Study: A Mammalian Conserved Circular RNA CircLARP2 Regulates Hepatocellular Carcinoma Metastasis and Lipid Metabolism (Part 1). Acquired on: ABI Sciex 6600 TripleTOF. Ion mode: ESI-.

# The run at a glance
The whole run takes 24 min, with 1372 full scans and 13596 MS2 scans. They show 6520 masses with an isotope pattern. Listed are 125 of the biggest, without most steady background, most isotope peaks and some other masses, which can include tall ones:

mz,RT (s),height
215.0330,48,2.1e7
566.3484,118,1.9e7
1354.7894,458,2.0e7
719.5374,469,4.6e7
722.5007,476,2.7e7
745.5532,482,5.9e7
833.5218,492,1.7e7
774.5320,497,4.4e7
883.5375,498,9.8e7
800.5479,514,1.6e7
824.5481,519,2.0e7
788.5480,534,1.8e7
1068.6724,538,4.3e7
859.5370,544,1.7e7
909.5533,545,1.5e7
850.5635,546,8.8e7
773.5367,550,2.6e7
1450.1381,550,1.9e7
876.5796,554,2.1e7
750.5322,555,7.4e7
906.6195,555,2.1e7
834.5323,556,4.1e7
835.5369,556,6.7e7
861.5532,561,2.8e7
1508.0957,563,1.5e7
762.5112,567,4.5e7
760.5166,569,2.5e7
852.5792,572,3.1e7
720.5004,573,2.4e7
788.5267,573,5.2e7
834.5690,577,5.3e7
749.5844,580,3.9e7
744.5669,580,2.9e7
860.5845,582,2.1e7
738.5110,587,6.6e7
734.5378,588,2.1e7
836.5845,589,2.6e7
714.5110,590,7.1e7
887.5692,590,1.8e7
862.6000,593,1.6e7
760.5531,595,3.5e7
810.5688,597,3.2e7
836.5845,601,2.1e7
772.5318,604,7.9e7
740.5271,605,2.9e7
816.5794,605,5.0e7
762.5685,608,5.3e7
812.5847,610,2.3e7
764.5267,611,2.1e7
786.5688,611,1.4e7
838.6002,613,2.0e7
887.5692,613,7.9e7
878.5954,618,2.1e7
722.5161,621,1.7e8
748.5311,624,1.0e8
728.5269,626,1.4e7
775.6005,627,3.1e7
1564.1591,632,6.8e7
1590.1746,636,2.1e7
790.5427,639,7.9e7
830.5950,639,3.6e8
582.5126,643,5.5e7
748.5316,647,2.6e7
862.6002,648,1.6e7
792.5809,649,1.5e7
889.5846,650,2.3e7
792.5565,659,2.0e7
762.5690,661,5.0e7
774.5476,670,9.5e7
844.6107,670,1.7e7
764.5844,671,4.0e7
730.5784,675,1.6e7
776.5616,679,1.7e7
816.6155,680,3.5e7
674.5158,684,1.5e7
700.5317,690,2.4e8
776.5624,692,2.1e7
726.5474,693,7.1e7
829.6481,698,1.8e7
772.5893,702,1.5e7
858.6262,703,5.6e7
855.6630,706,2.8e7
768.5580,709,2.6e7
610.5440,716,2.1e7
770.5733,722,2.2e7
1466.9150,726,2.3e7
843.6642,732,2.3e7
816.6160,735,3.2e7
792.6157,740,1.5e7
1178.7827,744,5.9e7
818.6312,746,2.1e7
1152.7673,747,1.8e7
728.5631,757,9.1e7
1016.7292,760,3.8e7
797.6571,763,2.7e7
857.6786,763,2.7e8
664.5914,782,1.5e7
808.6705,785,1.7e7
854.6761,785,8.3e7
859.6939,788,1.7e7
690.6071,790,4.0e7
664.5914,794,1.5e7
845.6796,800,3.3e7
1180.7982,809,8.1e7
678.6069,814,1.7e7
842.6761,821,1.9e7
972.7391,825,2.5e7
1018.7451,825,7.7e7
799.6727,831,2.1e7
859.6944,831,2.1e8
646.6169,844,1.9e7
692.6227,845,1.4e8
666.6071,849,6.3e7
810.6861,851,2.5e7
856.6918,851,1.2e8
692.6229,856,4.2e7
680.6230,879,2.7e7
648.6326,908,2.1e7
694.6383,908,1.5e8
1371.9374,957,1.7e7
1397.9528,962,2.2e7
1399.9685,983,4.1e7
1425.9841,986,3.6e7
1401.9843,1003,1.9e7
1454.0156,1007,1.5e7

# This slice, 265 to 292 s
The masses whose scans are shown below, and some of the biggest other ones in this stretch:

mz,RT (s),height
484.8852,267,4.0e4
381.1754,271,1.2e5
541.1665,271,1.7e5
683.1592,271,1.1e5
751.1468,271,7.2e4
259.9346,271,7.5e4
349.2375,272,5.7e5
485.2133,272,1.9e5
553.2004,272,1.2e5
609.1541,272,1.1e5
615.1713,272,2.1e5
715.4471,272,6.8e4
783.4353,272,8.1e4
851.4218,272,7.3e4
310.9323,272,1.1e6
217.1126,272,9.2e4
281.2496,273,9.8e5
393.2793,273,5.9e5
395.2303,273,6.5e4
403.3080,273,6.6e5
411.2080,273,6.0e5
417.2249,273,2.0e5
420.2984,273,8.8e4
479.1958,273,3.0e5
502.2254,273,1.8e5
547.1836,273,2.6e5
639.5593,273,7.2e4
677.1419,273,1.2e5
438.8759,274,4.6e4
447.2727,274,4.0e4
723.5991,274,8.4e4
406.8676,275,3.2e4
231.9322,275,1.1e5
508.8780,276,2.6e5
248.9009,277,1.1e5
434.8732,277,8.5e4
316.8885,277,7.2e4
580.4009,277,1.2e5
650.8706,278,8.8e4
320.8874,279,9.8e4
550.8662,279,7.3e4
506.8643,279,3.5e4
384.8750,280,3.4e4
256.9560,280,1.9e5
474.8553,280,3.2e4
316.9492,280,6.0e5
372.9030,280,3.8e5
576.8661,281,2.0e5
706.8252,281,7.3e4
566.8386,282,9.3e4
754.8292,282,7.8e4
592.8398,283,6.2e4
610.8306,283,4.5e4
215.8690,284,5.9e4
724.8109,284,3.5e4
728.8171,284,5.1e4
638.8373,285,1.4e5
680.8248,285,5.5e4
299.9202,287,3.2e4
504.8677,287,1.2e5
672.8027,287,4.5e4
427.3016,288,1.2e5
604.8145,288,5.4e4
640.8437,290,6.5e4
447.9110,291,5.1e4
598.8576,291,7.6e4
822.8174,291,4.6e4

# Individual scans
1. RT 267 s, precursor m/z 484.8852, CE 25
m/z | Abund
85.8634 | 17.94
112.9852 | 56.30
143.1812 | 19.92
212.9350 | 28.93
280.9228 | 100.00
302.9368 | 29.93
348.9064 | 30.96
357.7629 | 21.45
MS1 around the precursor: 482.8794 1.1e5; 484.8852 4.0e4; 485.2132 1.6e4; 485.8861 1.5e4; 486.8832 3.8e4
Likely inorganic or metal-containing ion.

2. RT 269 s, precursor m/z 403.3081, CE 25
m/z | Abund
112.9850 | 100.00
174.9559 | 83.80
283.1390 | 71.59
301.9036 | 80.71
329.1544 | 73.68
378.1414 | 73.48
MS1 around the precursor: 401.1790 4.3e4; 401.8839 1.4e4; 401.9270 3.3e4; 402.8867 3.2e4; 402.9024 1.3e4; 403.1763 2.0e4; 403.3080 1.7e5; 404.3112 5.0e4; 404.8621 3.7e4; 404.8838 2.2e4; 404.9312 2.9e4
Ion formula probably C22H43O6-.

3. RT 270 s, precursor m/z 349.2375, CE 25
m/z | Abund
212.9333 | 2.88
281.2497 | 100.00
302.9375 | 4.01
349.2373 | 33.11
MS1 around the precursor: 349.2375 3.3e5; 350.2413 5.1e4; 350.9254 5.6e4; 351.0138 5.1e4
A weak lead: FA 18:1, C18H34O2, [M-H+HCOONa]-. This ion alone may not settle the call.
Peak formulas, by exact mass:
  m/z 281.2497 C18H33O2- loss of CHNaO2
  m/z 349.2373 C19H34NaO4- precursor

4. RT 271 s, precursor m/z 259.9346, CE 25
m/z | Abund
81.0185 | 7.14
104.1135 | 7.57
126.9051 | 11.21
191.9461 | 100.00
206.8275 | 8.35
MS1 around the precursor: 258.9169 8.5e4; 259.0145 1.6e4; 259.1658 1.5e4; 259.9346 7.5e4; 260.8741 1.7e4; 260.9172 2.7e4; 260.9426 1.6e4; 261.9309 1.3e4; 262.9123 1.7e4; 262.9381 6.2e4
Likely inorganic or metal-containing ion.

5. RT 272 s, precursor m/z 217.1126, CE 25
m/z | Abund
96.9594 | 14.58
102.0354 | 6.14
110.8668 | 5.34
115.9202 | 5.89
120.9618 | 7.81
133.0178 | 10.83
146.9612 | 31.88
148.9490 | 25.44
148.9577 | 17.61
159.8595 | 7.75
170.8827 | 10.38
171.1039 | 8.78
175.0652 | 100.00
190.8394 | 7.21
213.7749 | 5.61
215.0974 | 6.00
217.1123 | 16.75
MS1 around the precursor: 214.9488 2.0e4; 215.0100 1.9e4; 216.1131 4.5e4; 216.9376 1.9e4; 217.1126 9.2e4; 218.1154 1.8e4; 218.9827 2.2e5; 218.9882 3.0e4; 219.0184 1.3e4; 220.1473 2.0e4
Losses from the precursor: C3H6 to 175.0652. Formula: undetermined. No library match.

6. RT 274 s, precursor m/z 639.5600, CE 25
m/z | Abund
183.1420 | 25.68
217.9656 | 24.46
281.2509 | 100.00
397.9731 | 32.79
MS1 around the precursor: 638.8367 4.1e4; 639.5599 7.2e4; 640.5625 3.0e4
Composition C39H75O6-; not identified further.

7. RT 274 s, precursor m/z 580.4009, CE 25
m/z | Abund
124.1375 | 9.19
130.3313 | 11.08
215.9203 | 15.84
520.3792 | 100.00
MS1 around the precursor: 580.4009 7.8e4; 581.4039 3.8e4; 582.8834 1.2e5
Composition C29H59NO8P-; not identified further. Class: Glycerophospholipids.
Peak formulas, by exact mass:
  m/z 520.3792 C27H55NO6P- loss of C2H4O2

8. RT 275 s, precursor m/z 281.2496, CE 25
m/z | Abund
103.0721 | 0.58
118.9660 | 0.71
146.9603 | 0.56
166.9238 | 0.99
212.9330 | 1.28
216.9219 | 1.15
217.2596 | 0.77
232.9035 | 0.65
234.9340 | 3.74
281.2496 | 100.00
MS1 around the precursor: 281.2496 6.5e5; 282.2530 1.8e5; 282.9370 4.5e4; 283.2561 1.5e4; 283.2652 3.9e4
Ion formula probably C18H33O2-.

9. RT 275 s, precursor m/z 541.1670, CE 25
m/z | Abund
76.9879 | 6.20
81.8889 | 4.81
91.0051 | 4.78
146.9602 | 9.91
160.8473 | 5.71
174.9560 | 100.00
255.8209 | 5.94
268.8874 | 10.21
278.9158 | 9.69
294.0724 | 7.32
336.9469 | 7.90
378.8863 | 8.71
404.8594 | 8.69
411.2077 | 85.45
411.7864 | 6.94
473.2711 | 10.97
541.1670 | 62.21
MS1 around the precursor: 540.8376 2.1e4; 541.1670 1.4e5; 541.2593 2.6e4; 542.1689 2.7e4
Ranked ion formulas (unconfirmed): C27H29N2O8S- 0.13. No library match.

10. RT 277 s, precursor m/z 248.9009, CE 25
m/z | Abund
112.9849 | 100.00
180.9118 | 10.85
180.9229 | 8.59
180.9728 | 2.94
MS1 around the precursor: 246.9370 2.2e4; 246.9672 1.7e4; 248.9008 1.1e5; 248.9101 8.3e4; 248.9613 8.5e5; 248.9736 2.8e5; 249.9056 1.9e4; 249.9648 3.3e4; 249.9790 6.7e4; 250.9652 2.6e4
Likely inorganic or metal-containing ion. The spectrum may be mixed.

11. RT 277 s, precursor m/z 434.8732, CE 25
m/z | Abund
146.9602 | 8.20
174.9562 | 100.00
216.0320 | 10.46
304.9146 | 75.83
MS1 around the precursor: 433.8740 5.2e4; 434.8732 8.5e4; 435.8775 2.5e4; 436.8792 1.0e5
Likely inorganic or metal-containing ion.

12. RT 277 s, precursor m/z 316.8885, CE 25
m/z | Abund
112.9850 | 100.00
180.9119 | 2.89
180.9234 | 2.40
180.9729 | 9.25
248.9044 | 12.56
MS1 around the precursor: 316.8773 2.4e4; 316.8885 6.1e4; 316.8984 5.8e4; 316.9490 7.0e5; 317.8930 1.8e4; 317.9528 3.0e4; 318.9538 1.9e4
Likely inorganic or metal-containing ion. The spectrum may be mixed.

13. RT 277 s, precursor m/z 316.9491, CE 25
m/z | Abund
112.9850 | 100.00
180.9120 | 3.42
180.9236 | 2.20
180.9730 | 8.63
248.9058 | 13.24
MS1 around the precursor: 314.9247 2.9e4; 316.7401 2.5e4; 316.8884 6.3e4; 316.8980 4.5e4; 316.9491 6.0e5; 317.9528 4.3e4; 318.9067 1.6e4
Likely inorganic or metal-containing ion.

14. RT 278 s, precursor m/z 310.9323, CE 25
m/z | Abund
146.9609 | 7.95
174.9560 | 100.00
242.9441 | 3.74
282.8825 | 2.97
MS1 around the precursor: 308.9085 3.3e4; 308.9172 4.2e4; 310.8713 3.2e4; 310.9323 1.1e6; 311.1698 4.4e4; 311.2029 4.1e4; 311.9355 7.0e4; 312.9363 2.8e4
Likely inorganic or metal-containing ion.

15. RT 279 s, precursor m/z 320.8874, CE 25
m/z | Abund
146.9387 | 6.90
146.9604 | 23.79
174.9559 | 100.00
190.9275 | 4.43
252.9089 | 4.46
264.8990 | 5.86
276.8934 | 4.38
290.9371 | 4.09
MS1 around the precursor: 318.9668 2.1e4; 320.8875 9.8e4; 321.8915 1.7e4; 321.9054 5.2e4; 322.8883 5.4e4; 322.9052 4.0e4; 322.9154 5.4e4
Likely inorganic or metal-containing ion.

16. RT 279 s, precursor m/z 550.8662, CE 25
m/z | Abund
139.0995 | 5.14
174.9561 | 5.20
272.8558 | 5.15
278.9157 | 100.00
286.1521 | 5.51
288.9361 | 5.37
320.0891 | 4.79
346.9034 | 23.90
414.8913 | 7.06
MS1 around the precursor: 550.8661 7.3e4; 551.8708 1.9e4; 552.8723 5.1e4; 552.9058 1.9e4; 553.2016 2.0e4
Likely inorganic or metal-containing ion.

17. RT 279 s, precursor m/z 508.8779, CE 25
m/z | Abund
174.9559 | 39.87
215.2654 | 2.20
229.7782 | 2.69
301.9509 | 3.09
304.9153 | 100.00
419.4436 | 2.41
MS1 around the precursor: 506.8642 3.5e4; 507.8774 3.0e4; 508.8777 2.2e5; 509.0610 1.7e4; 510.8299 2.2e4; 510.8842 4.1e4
Likely inorganic or metal-containing ion. This scan alone may not settle the call.

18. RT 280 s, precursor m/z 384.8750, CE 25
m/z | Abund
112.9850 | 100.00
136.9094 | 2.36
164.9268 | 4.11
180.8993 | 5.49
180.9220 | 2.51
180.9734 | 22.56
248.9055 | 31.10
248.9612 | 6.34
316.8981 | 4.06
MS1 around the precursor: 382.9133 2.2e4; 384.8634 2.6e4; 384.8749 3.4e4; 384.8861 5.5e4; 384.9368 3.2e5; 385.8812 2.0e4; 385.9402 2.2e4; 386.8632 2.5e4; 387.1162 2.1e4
Likely inorganic or metal-containing ion. The spectrum may be mixed.

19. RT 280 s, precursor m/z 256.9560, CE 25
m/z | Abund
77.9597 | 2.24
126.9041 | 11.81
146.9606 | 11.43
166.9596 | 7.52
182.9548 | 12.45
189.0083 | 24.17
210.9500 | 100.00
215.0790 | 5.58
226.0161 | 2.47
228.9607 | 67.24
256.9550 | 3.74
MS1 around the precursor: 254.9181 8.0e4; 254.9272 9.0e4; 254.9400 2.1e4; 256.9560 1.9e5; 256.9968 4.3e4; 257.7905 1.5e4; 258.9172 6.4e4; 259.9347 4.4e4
Likely inorganic or metal-containing ion.

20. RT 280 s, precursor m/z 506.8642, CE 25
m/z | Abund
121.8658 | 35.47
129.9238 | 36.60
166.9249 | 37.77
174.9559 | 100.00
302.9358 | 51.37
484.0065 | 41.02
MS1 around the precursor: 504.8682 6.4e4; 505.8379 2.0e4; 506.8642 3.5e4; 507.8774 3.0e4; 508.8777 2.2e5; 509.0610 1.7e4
Likely inorganic or metal-containing ion.

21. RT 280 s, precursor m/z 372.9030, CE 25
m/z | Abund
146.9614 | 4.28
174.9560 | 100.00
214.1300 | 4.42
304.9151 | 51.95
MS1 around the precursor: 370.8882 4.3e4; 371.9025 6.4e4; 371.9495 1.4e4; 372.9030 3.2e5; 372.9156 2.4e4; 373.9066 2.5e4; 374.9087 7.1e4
Likely inorganic or metal-containing ion.

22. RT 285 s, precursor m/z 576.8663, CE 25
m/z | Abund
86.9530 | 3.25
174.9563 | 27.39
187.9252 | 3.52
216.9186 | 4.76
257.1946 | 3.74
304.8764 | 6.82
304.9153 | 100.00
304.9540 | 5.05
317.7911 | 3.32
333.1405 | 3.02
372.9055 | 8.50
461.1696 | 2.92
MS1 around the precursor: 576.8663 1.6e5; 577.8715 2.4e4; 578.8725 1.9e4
Likely inorganic or metal-containing ion.

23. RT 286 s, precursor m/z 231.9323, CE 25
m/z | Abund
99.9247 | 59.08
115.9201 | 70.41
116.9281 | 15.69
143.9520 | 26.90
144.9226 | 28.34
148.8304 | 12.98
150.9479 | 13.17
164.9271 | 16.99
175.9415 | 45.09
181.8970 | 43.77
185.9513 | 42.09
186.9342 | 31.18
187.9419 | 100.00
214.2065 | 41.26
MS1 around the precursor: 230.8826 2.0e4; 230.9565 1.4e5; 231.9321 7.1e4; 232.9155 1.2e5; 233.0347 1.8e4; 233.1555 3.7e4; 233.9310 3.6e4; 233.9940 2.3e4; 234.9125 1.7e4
Likely inorganic or metal-containing ion.

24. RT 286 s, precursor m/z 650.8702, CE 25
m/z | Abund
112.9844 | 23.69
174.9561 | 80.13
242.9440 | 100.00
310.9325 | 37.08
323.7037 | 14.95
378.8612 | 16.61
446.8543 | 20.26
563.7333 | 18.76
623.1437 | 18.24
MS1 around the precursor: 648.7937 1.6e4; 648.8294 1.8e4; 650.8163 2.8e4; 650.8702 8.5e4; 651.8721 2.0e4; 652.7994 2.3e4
Likely inorganic or metal-containing ion.

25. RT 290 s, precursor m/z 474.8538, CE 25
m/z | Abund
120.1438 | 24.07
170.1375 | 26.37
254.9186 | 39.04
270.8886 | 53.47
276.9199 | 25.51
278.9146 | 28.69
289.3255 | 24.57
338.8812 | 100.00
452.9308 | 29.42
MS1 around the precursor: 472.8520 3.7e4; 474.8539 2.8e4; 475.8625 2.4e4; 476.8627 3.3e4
Likely inorganic or metal-containing ion.

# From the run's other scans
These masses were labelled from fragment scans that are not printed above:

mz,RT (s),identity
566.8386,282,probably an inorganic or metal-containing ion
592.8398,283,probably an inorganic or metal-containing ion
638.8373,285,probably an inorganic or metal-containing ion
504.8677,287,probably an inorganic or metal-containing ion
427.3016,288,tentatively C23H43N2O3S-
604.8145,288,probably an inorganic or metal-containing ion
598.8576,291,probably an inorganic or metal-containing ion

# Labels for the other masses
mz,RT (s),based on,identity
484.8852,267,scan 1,probably an inorganic or metal-containing ion
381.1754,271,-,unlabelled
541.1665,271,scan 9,unlabelled
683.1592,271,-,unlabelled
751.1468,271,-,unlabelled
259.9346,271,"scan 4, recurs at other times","probably an inorganic or metal-containing ion (perhaps background, or a peak's tail)"
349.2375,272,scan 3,"tentatively FA 18:1, C18H34O2 [M-H+HCOONa]-"
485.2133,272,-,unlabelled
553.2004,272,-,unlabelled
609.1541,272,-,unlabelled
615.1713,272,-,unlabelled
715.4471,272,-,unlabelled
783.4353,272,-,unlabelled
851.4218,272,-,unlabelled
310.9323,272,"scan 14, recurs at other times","probably an inorganic or metal-containing ion (perhaps background, or a peak's tail)"
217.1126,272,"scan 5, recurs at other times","unlabelled (perhaps background, or a peak's tail)"
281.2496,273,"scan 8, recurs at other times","tentatively C18H33O2- (perhaps background, or a peak's tail)"
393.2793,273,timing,probably [M+Cl]- of the molecule that gives 403.3080 (tentatively C21H42O4)
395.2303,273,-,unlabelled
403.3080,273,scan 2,"tentatively C22H43O6-, which with 393.2793 and 420.2984 fits [M+HCOO]- of C21H42O4"
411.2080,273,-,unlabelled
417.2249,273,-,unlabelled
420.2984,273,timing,probably [M+NO3]- of the molecule that gives 403.3080 (tentatively C21H42O4)
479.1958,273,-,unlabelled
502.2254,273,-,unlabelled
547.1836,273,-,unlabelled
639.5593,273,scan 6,probably C39H75O6-
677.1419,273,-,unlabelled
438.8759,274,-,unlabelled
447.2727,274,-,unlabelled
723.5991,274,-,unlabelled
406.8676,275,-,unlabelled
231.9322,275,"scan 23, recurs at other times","probably an inorganic or metal-containing ion (perhaps background, or a peak's tail)"
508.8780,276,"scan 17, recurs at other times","probably an inorganic or metal-containing ion (perhaps background, or a peak's tail)"
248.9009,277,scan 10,probably an inorganic or metal-containing ion
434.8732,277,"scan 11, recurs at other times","probably an inorganic or metal-containing ion (perhaps background, or a peak's tail)"
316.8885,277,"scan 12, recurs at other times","probably an inorganic or metal-containing ion (perhaps background, or a peak's tail)"
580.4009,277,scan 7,C29H59NO8P-
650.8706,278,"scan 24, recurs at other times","probably an inorganic or metal-containing ion (perhaps background, or a peak's tail)"
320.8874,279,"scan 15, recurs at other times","probably an inorganic or metal-containing ion (perhaps background, or a peak's tail)"
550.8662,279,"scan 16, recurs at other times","probably an inorganic or metal-containing ion (perhaps background, or a peak's tail)"
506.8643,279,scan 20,probably an inorganic or metal-containing ion
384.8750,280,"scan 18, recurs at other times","probably an inorganic or metal-containing ion (perhaps background, or a peak's tail)"
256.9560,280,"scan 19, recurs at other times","probably an inorganic or metal-containing ion (perhaps background, or a peak's tail)"
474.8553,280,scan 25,probably an inorganic or metal-containing ion
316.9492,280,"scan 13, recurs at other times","probably an inorganic or metal-containing ion (perhaps background, or a peak's tail)"
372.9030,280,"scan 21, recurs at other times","probably an inorganic or metal-containing ion (perhaps background, or a peak's tail)"
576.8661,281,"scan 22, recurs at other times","probably an inorganic or metal-containing ion (perhaps background, or a peak's tail)"
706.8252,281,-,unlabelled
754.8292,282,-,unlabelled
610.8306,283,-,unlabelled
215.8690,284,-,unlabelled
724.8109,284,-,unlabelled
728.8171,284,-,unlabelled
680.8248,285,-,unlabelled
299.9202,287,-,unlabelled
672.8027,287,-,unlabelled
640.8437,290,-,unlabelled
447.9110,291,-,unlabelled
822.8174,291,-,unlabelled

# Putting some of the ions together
- At 273 s, 3 masses probably come from one molecule, C21H42O4: 403.3080 [M+HCOO]-, 393.2793 [M+Cl]- and 420.2984 [M+NO3]-.